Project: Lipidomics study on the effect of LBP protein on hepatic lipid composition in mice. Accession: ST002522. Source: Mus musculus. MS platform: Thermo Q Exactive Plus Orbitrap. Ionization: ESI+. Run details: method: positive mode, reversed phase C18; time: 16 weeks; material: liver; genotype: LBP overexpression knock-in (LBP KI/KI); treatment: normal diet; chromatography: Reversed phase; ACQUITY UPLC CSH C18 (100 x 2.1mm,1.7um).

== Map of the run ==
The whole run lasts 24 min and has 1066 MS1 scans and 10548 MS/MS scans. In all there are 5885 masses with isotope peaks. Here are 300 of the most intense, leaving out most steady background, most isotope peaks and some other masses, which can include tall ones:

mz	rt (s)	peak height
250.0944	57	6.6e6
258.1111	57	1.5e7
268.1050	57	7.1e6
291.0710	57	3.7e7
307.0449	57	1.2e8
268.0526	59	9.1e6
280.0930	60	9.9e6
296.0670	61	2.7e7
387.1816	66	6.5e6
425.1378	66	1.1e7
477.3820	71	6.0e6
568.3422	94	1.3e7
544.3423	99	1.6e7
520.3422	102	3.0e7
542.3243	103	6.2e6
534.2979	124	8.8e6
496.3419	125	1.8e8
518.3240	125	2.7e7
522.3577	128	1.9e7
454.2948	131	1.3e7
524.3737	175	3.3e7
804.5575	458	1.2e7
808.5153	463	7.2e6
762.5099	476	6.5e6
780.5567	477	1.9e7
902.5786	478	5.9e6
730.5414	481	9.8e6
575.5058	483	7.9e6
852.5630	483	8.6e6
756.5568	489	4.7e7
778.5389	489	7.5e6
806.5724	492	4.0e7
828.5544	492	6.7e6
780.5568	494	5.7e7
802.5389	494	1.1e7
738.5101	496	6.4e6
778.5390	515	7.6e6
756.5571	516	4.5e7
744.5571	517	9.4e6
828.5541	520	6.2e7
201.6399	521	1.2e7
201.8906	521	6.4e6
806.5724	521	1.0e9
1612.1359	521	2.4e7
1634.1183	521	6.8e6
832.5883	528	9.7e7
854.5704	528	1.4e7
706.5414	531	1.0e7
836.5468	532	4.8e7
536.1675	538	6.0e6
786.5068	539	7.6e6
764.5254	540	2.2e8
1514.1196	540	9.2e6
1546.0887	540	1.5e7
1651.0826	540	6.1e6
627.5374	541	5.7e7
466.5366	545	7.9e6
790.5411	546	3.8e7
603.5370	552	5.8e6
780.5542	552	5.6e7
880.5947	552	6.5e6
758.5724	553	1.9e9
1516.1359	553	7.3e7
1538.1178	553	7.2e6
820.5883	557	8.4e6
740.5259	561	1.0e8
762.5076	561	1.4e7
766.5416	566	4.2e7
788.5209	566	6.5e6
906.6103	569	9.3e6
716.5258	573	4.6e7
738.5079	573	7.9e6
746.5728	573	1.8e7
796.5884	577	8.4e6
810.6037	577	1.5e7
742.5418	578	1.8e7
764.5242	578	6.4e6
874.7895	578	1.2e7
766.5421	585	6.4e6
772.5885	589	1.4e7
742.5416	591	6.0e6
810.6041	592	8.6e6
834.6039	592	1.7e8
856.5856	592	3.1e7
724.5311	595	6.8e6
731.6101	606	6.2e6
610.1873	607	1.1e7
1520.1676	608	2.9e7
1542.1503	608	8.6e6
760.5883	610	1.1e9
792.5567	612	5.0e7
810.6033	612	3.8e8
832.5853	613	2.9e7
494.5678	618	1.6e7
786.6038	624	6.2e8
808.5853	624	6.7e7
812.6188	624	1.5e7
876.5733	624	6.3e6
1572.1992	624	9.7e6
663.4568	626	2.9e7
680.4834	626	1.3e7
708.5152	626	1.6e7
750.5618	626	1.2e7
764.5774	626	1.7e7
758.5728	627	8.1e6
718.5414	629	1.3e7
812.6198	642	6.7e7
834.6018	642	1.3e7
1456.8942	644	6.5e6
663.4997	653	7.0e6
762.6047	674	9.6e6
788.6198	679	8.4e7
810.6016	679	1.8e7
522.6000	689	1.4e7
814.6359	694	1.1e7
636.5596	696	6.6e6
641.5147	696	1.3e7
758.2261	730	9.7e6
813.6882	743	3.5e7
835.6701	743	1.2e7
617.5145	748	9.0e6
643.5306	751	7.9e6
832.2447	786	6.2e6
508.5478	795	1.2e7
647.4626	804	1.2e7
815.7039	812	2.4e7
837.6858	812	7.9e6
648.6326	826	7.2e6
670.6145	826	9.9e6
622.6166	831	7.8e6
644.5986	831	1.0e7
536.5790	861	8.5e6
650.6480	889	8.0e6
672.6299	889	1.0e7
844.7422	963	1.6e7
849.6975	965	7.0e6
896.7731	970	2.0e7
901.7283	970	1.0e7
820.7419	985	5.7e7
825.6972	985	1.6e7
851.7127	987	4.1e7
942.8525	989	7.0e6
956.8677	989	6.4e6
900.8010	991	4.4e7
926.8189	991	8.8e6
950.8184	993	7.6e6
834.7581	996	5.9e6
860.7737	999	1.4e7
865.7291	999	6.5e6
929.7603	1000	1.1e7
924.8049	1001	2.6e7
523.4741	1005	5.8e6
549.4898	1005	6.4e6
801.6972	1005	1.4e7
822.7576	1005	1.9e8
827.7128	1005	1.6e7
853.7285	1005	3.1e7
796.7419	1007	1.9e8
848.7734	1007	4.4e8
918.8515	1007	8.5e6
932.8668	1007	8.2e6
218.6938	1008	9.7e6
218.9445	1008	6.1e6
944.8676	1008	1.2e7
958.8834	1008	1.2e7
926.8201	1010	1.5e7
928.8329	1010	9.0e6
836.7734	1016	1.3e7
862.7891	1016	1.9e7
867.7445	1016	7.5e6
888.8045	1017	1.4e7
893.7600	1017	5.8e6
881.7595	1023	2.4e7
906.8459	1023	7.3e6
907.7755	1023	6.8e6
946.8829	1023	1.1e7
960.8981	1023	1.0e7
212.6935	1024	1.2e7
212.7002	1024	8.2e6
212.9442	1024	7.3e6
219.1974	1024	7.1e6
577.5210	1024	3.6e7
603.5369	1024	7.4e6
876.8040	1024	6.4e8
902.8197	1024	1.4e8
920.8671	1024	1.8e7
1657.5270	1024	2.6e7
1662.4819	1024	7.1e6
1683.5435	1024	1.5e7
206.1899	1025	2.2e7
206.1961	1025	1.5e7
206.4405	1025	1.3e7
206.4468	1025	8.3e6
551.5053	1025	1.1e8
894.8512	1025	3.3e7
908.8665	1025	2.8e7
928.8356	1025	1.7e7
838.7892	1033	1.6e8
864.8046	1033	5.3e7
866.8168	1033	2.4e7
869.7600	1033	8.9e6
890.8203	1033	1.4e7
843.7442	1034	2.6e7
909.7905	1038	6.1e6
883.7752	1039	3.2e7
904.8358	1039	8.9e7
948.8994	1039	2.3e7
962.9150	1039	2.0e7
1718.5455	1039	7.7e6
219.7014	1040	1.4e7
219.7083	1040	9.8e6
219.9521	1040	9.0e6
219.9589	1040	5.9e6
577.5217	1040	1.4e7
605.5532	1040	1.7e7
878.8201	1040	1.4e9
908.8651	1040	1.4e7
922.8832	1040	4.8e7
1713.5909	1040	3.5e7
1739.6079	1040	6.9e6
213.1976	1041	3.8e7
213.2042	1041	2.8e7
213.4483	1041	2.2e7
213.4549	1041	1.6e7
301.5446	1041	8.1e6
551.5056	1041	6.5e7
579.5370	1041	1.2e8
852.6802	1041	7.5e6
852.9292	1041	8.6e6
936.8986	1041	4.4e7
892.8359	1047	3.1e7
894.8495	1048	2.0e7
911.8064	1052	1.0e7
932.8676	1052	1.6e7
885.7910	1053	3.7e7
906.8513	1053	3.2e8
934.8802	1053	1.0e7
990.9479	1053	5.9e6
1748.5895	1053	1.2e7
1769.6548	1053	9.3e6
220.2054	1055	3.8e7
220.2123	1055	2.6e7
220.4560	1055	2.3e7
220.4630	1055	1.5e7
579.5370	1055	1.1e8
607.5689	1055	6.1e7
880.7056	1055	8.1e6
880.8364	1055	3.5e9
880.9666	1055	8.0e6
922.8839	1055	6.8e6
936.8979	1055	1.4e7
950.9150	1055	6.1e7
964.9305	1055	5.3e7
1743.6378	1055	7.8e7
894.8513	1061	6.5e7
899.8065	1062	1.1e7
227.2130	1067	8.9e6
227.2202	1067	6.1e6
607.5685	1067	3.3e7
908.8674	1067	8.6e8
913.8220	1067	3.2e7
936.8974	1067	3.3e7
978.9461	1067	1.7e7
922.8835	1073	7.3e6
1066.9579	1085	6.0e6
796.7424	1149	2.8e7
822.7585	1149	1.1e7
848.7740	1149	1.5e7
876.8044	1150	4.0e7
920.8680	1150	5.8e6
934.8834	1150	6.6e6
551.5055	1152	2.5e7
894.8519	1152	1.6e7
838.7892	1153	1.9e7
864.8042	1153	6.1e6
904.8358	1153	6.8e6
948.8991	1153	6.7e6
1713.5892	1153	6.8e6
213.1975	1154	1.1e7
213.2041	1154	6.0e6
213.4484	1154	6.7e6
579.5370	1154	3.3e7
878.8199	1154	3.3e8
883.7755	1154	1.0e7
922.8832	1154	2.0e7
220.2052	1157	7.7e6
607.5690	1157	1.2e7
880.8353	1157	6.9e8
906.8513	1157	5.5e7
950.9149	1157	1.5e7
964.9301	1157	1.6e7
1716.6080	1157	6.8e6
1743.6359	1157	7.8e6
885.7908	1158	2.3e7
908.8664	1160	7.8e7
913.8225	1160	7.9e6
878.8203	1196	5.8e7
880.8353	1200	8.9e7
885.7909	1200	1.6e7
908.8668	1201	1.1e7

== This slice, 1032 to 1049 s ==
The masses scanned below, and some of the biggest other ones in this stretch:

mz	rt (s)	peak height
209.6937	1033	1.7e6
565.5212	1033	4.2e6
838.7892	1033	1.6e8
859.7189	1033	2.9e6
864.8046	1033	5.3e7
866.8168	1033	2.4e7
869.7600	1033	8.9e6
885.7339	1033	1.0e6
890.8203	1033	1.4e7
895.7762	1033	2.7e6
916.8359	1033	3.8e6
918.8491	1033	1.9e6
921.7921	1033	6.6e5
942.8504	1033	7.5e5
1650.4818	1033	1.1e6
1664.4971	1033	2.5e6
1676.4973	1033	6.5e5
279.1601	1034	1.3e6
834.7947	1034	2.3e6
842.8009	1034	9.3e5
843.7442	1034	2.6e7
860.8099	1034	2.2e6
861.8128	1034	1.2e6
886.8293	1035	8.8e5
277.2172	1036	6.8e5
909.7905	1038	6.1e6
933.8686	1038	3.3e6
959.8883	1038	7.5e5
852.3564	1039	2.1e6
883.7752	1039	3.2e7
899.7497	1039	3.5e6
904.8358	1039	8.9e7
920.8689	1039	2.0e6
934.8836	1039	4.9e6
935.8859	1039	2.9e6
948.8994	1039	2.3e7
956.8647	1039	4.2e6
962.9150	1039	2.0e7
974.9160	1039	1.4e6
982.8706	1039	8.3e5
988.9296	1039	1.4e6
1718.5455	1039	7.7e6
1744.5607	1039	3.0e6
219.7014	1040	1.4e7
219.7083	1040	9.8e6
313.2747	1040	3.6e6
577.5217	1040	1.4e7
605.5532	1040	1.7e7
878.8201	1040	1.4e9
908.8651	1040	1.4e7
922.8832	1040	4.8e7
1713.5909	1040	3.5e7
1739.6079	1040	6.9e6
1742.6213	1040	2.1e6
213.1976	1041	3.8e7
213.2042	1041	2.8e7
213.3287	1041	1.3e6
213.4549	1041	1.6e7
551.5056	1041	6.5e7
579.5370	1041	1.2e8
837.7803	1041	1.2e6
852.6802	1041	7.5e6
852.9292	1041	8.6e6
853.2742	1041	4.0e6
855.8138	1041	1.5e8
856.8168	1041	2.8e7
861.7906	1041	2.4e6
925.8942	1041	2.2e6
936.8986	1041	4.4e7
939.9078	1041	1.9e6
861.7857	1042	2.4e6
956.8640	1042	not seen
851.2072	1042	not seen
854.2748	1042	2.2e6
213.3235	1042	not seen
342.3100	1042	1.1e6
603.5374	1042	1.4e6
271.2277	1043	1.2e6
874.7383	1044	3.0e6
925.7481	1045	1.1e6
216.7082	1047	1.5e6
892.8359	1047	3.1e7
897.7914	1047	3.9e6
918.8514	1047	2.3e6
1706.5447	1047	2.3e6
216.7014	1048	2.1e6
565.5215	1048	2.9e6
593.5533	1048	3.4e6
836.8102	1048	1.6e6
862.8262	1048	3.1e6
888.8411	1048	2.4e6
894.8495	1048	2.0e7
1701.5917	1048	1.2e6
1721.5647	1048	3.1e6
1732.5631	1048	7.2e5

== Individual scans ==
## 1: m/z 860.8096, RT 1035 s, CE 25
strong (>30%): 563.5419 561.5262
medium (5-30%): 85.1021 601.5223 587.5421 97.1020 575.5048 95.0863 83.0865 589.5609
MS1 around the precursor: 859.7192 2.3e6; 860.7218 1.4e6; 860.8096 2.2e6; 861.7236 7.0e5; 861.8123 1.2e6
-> Ion formula C55H106NO5+; adduct and structure open.

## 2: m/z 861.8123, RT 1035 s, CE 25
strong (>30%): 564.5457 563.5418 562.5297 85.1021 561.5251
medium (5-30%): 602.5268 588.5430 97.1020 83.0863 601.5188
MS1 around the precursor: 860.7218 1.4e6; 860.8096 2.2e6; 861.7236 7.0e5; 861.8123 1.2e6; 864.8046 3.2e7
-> Ion formula probably C55H106NO5+. The selected precursor is its M+1 isotope peak.

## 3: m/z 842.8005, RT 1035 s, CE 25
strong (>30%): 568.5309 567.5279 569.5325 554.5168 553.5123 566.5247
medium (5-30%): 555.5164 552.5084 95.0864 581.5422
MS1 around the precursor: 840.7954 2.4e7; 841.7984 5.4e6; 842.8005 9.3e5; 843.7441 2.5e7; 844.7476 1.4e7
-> Ion formula C55H104NO4+; adduct and structure open. This ion alone may not settle the call. (p = 0.91)

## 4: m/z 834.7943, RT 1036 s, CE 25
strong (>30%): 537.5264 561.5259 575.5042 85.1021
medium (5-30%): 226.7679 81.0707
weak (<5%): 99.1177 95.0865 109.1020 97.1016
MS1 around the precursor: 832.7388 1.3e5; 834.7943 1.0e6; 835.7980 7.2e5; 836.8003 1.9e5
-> Ion formula C53H104NO5+; adduct and structure open.

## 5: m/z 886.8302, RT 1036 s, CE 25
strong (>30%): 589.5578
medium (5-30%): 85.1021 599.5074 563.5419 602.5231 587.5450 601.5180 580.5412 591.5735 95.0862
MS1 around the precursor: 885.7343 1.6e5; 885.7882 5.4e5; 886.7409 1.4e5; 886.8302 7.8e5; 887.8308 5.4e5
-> Ion formula C57H108NO5+; adduct and structure open. This scan alone may not settle the call.

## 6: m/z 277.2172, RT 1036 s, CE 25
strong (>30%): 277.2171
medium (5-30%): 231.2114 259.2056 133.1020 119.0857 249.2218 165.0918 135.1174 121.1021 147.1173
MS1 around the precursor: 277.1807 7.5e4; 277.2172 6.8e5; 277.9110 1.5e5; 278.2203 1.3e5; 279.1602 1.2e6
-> Precursor loses CH2O2 to 231.2114. Ion formula C18H29O2+; adduct and structure open. (p = 1.00)

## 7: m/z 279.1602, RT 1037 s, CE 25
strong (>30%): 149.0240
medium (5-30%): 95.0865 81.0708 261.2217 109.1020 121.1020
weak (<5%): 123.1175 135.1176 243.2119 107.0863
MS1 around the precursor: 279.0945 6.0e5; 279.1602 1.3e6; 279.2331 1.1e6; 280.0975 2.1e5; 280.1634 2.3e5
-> C16H23O4+; most likely C16H22O4 as [M+H]+. No structure assigned. (p = 1.00) Likely class: Benzene and substituted derivatives. The spectrum may be mixed.
Possible structures for C16H22O4 [M+H]+ (probability): Dibutyl phthalate, CCCCOC(=O)c1ccccc1C(=O)OCCCC: 20% | bis(2-methylpropyl) benzene-1,4-dicarboxylate, CC(C)COC(=O)c1ccc(C(=O)OCC(C)C)cc1: 5% | Diisobutyl phthalate, CC(C)COC(=O)c1ccccc1C(=O)OCC(C)C: 4% | Di-tert-butyl phthalate, CC(C)(C)OC(=O)c1ccccc1C(=O)OC(C)(C)C: 3% | none of these: 68%

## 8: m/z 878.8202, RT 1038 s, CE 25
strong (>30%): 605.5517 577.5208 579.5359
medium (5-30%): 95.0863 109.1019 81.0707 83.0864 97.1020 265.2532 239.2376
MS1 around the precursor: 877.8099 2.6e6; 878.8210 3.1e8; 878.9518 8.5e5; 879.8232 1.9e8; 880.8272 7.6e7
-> Lipid: TG 52:1 (C55H104O6, [M+NH4]+).

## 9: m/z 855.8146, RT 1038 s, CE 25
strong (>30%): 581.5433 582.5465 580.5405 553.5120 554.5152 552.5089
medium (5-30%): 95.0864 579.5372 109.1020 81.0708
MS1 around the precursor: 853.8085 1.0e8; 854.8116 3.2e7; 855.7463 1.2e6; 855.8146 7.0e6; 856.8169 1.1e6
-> Ion formula C52H107N2O6+; adduct and structure open. This ion alone may not settle the call.

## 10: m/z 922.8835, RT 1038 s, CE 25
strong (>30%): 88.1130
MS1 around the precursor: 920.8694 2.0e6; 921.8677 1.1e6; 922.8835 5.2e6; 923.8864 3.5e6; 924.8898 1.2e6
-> Ion formula C58H116NO6+; adduct and structure open. (p = 0.97) Likely class: Glycerolipids.

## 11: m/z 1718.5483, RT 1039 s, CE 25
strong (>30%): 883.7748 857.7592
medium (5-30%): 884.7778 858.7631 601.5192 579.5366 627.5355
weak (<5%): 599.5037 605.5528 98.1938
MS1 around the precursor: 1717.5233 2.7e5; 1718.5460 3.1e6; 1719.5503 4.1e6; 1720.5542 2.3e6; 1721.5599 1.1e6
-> Ion formula probably C110H205O12+. This ion alone may not settle the call. Some main peaks are unassigned, so the spectrum may be mixed.

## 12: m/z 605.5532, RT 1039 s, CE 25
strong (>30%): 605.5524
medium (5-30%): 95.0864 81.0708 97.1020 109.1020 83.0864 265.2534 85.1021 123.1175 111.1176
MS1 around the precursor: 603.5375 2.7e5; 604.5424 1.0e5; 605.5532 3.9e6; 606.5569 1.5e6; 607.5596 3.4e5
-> Ion formula C39H73O4+; adduct and structure open. (p = 1.00) Likely class: Glycerolipids.

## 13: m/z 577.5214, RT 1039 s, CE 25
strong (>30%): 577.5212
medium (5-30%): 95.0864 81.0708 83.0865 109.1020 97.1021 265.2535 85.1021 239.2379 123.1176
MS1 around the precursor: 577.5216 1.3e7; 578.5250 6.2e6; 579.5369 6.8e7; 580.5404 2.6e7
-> Ion formula C37H69O4+; adduct and structure open. (p = 1.00) Likely class: Glycerolipids.

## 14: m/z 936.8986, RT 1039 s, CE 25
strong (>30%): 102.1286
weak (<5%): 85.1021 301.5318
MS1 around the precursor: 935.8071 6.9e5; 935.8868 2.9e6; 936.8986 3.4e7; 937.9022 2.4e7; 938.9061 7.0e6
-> Ion formula C59H118NO6+; adduct and structure open. (p = 0.99) Likely class: Glycerolipids.

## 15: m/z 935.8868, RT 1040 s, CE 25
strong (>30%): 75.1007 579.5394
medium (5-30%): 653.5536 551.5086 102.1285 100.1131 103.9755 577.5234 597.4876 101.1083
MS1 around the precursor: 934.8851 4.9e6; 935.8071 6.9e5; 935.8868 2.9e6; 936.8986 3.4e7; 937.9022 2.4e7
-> Ion formula C59H116NO6+; adduct and structure open. The selected precursor is its M+1 isotope peak.

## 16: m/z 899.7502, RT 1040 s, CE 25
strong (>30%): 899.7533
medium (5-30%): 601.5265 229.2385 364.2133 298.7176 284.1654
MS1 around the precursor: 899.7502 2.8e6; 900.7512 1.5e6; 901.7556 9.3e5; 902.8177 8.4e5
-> Comes out with scan 8, and the two masses fit one molecule, C55H104O6, as [M+NH4]+ there and [M+K]+ here. So this ion is probably C55H104KO6+.

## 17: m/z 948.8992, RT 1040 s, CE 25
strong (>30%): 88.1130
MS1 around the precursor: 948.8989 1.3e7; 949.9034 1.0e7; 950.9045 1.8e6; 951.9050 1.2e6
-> Ion formula probably C60H118NO6+. This scan alone may not settle the call. (p = 0.80)

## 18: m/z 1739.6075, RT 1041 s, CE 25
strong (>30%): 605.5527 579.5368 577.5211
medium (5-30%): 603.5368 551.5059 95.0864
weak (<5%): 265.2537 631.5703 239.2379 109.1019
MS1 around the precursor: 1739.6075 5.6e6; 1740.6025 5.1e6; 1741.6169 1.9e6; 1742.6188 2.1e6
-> Elutes with scan 8, and together they fit one molecule, C55H104O6, as [M+NH4]+ there and [2M+NH4]+ here. That would make the ion C110H212NO12+.

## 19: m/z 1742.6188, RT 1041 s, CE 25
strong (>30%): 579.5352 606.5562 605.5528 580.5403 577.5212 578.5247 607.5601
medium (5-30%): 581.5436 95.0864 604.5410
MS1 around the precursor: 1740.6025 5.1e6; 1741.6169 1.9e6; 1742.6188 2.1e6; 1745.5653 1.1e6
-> Ion formula C114H213O10+; adduct and structure open. This ion alone may not settle the call. Some main peaks are unassigned, so the spectrum may be mixed.

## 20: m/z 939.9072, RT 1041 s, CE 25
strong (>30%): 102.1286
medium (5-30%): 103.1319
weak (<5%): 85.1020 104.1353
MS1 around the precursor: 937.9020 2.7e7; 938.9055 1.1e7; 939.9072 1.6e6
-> Ion formula probably C58H119N2O6+. This ion alone may not settle the call. (p = 0.64)

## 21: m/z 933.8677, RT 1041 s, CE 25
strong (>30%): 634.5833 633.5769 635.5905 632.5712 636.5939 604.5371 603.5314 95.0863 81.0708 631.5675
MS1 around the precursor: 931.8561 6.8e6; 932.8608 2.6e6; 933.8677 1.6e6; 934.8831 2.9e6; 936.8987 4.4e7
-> Small ions: 95.0863 C7H11+, 81.0708 C6H9+.

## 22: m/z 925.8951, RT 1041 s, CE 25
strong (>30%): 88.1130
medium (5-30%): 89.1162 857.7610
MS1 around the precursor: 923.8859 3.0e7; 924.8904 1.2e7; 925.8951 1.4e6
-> Ion formula probably C57H117N2O6+. This ion alone may not settle the call. (p = 0.81)

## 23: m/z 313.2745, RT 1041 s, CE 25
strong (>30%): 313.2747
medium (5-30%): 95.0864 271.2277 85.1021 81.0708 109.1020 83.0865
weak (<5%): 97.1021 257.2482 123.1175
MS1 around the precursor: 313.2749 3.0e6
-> Precursor loses C3H6 to 271.2277. Probably MG 16:0, C19H38O4, as [M+H-H2O]+. (p = 0.72)

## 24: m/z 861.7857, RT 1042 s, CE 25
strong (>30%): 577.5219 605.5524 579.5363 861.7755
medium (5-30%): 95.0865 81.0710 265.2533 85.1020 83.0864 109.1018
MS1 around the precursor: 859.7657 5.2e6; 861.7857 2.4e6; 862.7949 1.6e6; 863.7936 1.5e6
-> Small ions: 109.1018 C8H13+, 95.0865 C7H11+, 85.1020 C6H13+, 83.0864 C6H11+, 81.0710 C6H9+.

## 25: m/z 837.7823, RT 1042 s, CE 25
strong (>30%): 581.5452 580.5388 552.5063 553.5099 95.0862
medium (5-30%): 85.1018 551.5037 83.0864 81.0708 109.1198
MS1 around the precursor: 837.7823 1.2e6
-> Small ions: 95.0862 C7H11+, 85.1018 C6H13+, 83.0864 C6H11+, 81.0708 C6H9+.

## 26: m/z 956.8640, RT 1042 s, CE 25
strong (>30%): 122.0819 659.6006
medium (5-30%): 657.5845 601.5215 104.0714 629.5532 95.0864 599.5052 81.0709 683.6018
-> Ion formula C59H115NNaO6+; adduct and structure open. This ion alone may not settle the call. (p = 0.92)

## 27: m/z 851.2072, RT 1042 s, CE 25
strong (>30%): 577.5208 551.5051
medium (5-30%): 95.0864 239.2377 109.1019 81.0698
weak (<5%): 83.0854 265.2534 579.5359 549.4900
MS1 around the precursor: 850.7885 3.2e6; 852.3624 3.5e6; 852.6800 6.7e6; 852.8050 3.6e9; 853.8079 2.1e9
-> Small ions: 109.1019 C8H13+, 95.0864 C7H11+.

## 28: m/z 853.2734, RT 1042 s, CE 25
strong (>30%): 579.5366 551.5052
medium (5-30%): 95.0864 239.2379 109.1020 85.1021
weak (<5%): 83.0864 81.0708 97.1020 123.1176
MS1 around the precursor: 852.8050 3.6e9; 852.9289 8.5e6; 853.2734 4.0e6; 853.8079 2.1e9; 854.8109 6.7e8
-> Small ions: 109.1020 C8H13+, 95.0864 C7H11+, 85.1021 C6H13+. The spectrum may be mixed.

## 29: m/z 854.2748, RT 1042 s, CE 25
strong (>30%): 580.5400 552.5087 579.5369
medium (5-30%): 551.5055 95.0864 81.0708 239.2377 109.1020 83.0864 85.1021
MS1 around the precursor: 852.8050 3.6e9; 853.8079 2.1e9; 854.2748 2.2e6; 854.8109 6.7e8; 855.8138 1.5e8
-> Small ions: 109.1020 C8H13+, 95.0864 C7H11+, 85.1021 C6H13+, 83.0864 C6H11+, 81.0708 C6H9+. The spectrum may be mixed.

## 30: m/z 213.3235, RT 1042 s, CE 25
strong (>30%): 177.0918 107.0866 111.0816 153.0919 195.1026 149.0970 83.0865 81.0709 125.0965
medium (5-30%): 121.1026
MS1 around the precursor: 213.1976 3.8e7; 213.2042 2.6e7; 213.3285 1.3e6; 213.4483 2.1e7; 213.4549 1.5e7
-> No confident match or formula.

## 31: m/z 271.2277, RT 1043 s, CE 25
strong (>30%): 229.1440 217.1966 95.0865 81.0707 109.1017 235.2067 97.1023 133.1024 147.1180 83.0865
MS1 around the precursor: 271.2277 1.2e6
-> Precursor loses 2 H2O to 235.2067, 3 H2O to 217.1966. Ion formula C16H31O3+; adduct and structure open. (p = 1.00)

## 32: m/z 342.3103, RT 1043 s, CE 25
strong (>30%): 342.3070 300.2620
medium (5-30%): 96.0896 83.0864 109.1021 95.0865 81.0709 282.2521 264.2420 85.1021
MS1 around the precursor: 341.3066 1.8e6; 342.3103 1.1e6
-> Ion formula C21H41O3+; adduct and structure open. The selected precursor is its M+1 isotope peak.

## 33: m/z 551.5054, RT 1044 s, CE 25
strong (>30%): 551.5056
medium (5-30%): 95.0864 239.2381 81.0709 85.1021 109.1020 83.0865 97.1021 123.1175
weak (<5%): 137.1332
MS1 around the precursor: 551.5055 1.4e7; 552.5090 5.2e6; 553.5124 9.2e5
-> Ion formula C35H67O4+; adduct and structure open. (p = 1.00) Likely class: Glycerolipids.

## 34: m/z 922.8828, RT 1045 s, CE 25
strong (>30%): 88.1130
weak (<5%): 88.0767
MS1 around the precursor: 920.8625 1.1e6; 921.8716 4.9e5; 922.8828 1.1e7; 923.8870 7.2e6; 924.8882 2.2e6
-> Ion formula C58H116NO6+; adduct and structure open. (p = 0.97) Likely class: Glycerolipids.

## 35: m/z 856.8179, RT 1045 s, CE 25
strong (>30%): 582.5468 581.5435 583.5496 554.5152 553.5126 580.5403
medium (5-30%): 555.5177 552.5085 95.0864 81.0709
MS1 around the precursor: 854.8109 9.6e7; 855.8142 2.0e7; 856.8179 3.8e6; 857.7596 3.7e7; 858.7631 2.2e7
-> Small ions: 95.0864 C7H11+, 81.0709 C6H9+.

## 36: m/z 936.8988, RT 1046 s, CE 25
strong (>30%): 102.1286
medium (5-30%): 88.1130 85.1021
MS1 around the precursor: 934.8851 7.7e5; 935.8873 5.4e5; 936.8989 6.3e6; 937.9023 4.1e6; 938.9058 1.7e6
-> Ion formula C59H118NO6+; adduct and structure open. (p = 0.99) Likely class: Glycerolipids.

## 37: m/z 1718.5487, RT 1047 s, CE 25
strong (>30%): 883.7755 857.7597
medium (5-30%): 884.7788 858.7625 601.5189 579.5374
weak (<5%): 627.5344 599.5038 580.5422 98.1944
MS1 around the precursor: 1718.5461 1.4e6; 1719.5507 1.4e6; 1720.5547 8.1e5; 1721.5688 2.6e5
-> Ion formula probably C110H205O12+. This ion alone may not settle the call. Some main peaks are unassigned, so the spectrum may be mixed.

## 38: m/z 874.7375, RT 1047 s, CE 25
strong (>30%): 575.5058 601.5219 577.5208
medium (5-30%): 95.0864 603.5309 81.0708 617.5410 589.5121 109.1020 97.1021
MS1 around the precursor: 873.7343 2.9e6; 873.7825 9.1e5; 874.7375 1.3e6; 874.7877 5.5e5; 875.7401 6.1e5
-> Small ions: 109.1020 C8H13+, 97.1021 C7H13+, 95.0864 C7H11+, 81.0708 C6H9+.

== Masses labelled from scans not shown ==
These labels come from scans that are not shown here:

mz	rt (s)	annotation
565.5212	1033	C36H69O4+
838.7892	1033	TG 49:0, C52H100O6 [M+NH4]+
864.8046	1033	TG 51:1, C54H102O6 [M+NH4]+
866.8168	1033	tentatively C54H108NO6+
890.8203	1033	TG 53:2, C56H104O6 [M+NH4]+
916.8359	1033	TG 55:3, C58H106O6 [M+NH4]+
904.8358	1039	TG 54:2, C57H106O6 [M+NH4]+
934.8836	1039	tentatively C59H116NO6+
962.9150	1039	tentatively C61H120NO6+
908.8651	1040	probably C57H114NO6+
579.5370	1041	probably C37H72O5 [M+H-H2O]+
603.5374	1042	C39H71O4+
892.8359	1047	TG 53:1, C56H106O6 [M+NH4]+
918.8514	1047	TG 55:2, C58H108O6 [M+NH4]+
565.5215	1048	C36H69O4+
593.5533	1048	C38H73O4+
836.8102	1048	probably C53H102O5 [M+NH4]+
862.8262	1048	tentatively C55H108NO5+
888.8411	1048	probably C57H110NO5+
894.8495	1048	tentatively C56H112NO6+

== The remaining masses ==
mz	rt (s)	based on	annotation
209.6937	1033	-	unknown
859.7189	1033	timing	probably [M+K]+ of the molecule that gives 838.7892 (TG 49:0)
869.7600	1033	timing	probably [M+Na]+ of the molecule that gives 864.8046 (TG 51:1)
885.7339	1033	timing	probably [M+K]+ of the molecule that gives 864.8046 (TG 51:1)
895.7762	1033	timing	probably [M+Na]+ of the molecule that gives 890.8203 (TG 53:2)
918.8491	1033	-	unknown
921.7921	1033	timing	probably [M+Na]+ of the molecule that gives 916.8359 (TG 55:3)
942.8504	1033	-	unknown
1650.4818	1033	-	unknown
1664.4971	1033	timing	probably [2M+Na]+ of the molecule that gives 838.7892 (TG 49:0)
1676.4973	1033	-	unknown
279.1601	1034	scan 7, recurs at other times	probably C16H22O4 [M+H]+ (the spectrum may be mixed) (perhaps background, or a peak's tail)
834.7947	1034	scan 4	probably C53H104NO5+
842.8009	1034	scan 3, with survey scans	probably an isotope peak of 838.7892, and not the ion that its scan alone suggests
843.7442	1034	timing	probably [M+Na]+ of the molecule that gives 838.7892 (TG 49:0)
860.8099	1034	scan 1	probably C55H106NO5+
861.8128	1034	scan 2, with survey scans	probably an isotope peak of 860.8099
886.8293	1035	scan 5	probably C57H108NO5+
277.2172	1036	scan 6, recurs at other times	C18H29O2+ (perhaps background, or a peak's tail)
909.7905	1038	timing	probably [M+Na]+ of the molecule that gives 904.8358 (TG 54:2)
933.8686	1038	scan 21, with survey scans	probably an isotope peak of 930.8520
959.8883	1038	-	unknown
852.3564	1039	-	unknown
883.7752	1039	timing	probably [M+Na]+ of the molecule that gives 878.8201 (TG 52:1)
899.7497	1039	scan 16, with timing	probably [M+K]+ of the molecule that gives 878.8201 (TG 52:1)
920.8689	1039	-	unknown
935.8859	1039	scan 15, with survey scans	probably an isotope peak of 934.8836
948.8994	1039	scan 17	tentatively C60H118NO6+
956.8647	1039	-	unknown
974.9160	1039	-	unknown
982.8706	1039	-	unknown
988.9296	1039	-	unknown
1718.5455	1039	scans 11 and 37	tentatively C110H205O12+ (the spectrum may be mixed)
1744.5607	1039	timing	probably [2M+Na]+ of the molecule that gives 878.8201 (TG 52:1)
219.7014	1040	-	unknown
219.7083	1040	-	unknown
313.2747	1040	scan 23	likely MG 16:0, C19H38O4 [M+H-H2O]+
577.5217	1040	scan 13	C37H69O4+
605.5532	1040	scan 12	C39H73O4+
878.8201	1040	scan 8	TG 52:1, C55H104O6 [M+NH4]+
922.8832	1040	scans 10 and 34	C58H116NO6+
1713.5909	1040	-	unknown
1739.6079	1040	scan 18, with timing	probably [2M+NH4]+ of the molecule that gives 878.8201 (TG 52:1)
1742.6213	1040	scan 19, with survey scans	probably an isotope peak of 1739.6079, and not the ion that its scan alone suggests
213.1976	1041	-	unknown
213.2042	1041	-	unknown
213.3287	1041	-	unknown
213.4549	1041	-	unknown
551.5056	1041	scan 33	C35H67O4+
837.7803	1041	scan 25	unknown
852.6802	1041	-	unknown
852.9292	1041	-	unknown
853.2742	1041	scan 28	unknown
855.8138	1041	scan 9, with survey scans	probably an isotope peak of 852.8050, and not the ion that its scan alone suggests
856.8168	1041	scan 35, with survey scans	probably an isotope peak of 852.8050
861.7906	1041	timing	probably [M+H]+ of the molecule that gives 878.8201 (TG 52:1)
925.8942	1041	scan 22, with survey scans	probably an isotope peak of 922.8832, and not the ion that its scan alone suggests
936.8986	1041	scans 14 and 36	C59H118NO6+
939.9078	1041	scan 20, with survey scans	probably an isotope peak of 936.8986, and not the ion that its scan alone suggests
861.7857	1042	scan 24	unknown
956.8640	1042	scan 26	probably C59H115NNaO6+ (not in the survey scan, so doubtful)
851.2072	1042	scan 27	unknown
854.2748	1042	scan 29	unknown
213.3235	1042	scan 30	unknown
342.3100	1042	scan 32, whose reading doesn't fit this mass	unknown
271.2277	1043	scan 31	C16H31O3+
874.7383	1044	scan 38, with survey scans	probably an isotope peak of 873.7345
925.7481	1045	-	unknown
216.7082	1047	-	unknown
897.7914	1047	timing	probably [M+Na]+ of the molecule that gives 892.8359 (TG 53:1)
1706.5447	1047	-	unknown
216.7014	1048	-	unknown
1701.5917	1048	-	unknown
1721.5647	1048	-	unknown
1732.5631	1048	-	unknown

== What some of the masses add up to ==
- At 1033 s, 4 masses probably come from one molecule, TG 49:0 (C52H100O6): 838.7892 [M+NH4]+, 843.7442 [M+Na]+, 859.7189 [M+K]+ and 1664.4971 [2M+Na]+.
- At 1033 s, 3 masses probably come from one molecule, TG 51:1 (C54H102O6): 864.8046 [M+NH4]+, 869.7600 [M+Na]+ and 885.7339 [M+K]+.
- At 1033 s, 2 masses probably come from one molecule, TG 53:2 (C56H104O6): 890.8203 [M+NH4]+ and 895.7762 [M+Na]+.
- At 1033 s, 2 masses probably come from one molecule, TG 55:3 (C58H106O6): 916.8359 [M+NH4]+ and 921.7921 [M+Na]+.
- At 1039 s, 2 masses probably come from one molecule, TG 54:2 (C57H106O6): 904.8358 [M+NH4]+ and 909.7905 [M+Na]+.
- At 1040 s, 6 masses probably come from one molecule, TG 52:1 (C55H104O6): 878.8201 [M+NH4]+, 861.7906 [M+H]+, 883.7752 [M+Na]+, 899.7497 [M+K]+, 1744.5607 [2M+Na]+ and 1739.6079 [2M+NH4]+.
- At 1047 s, 2 masses probably come from one molecule, TG 53:1 (C56H106O6): 892.8359 [M+NH4]+ and 897.7914 [M+Na]+.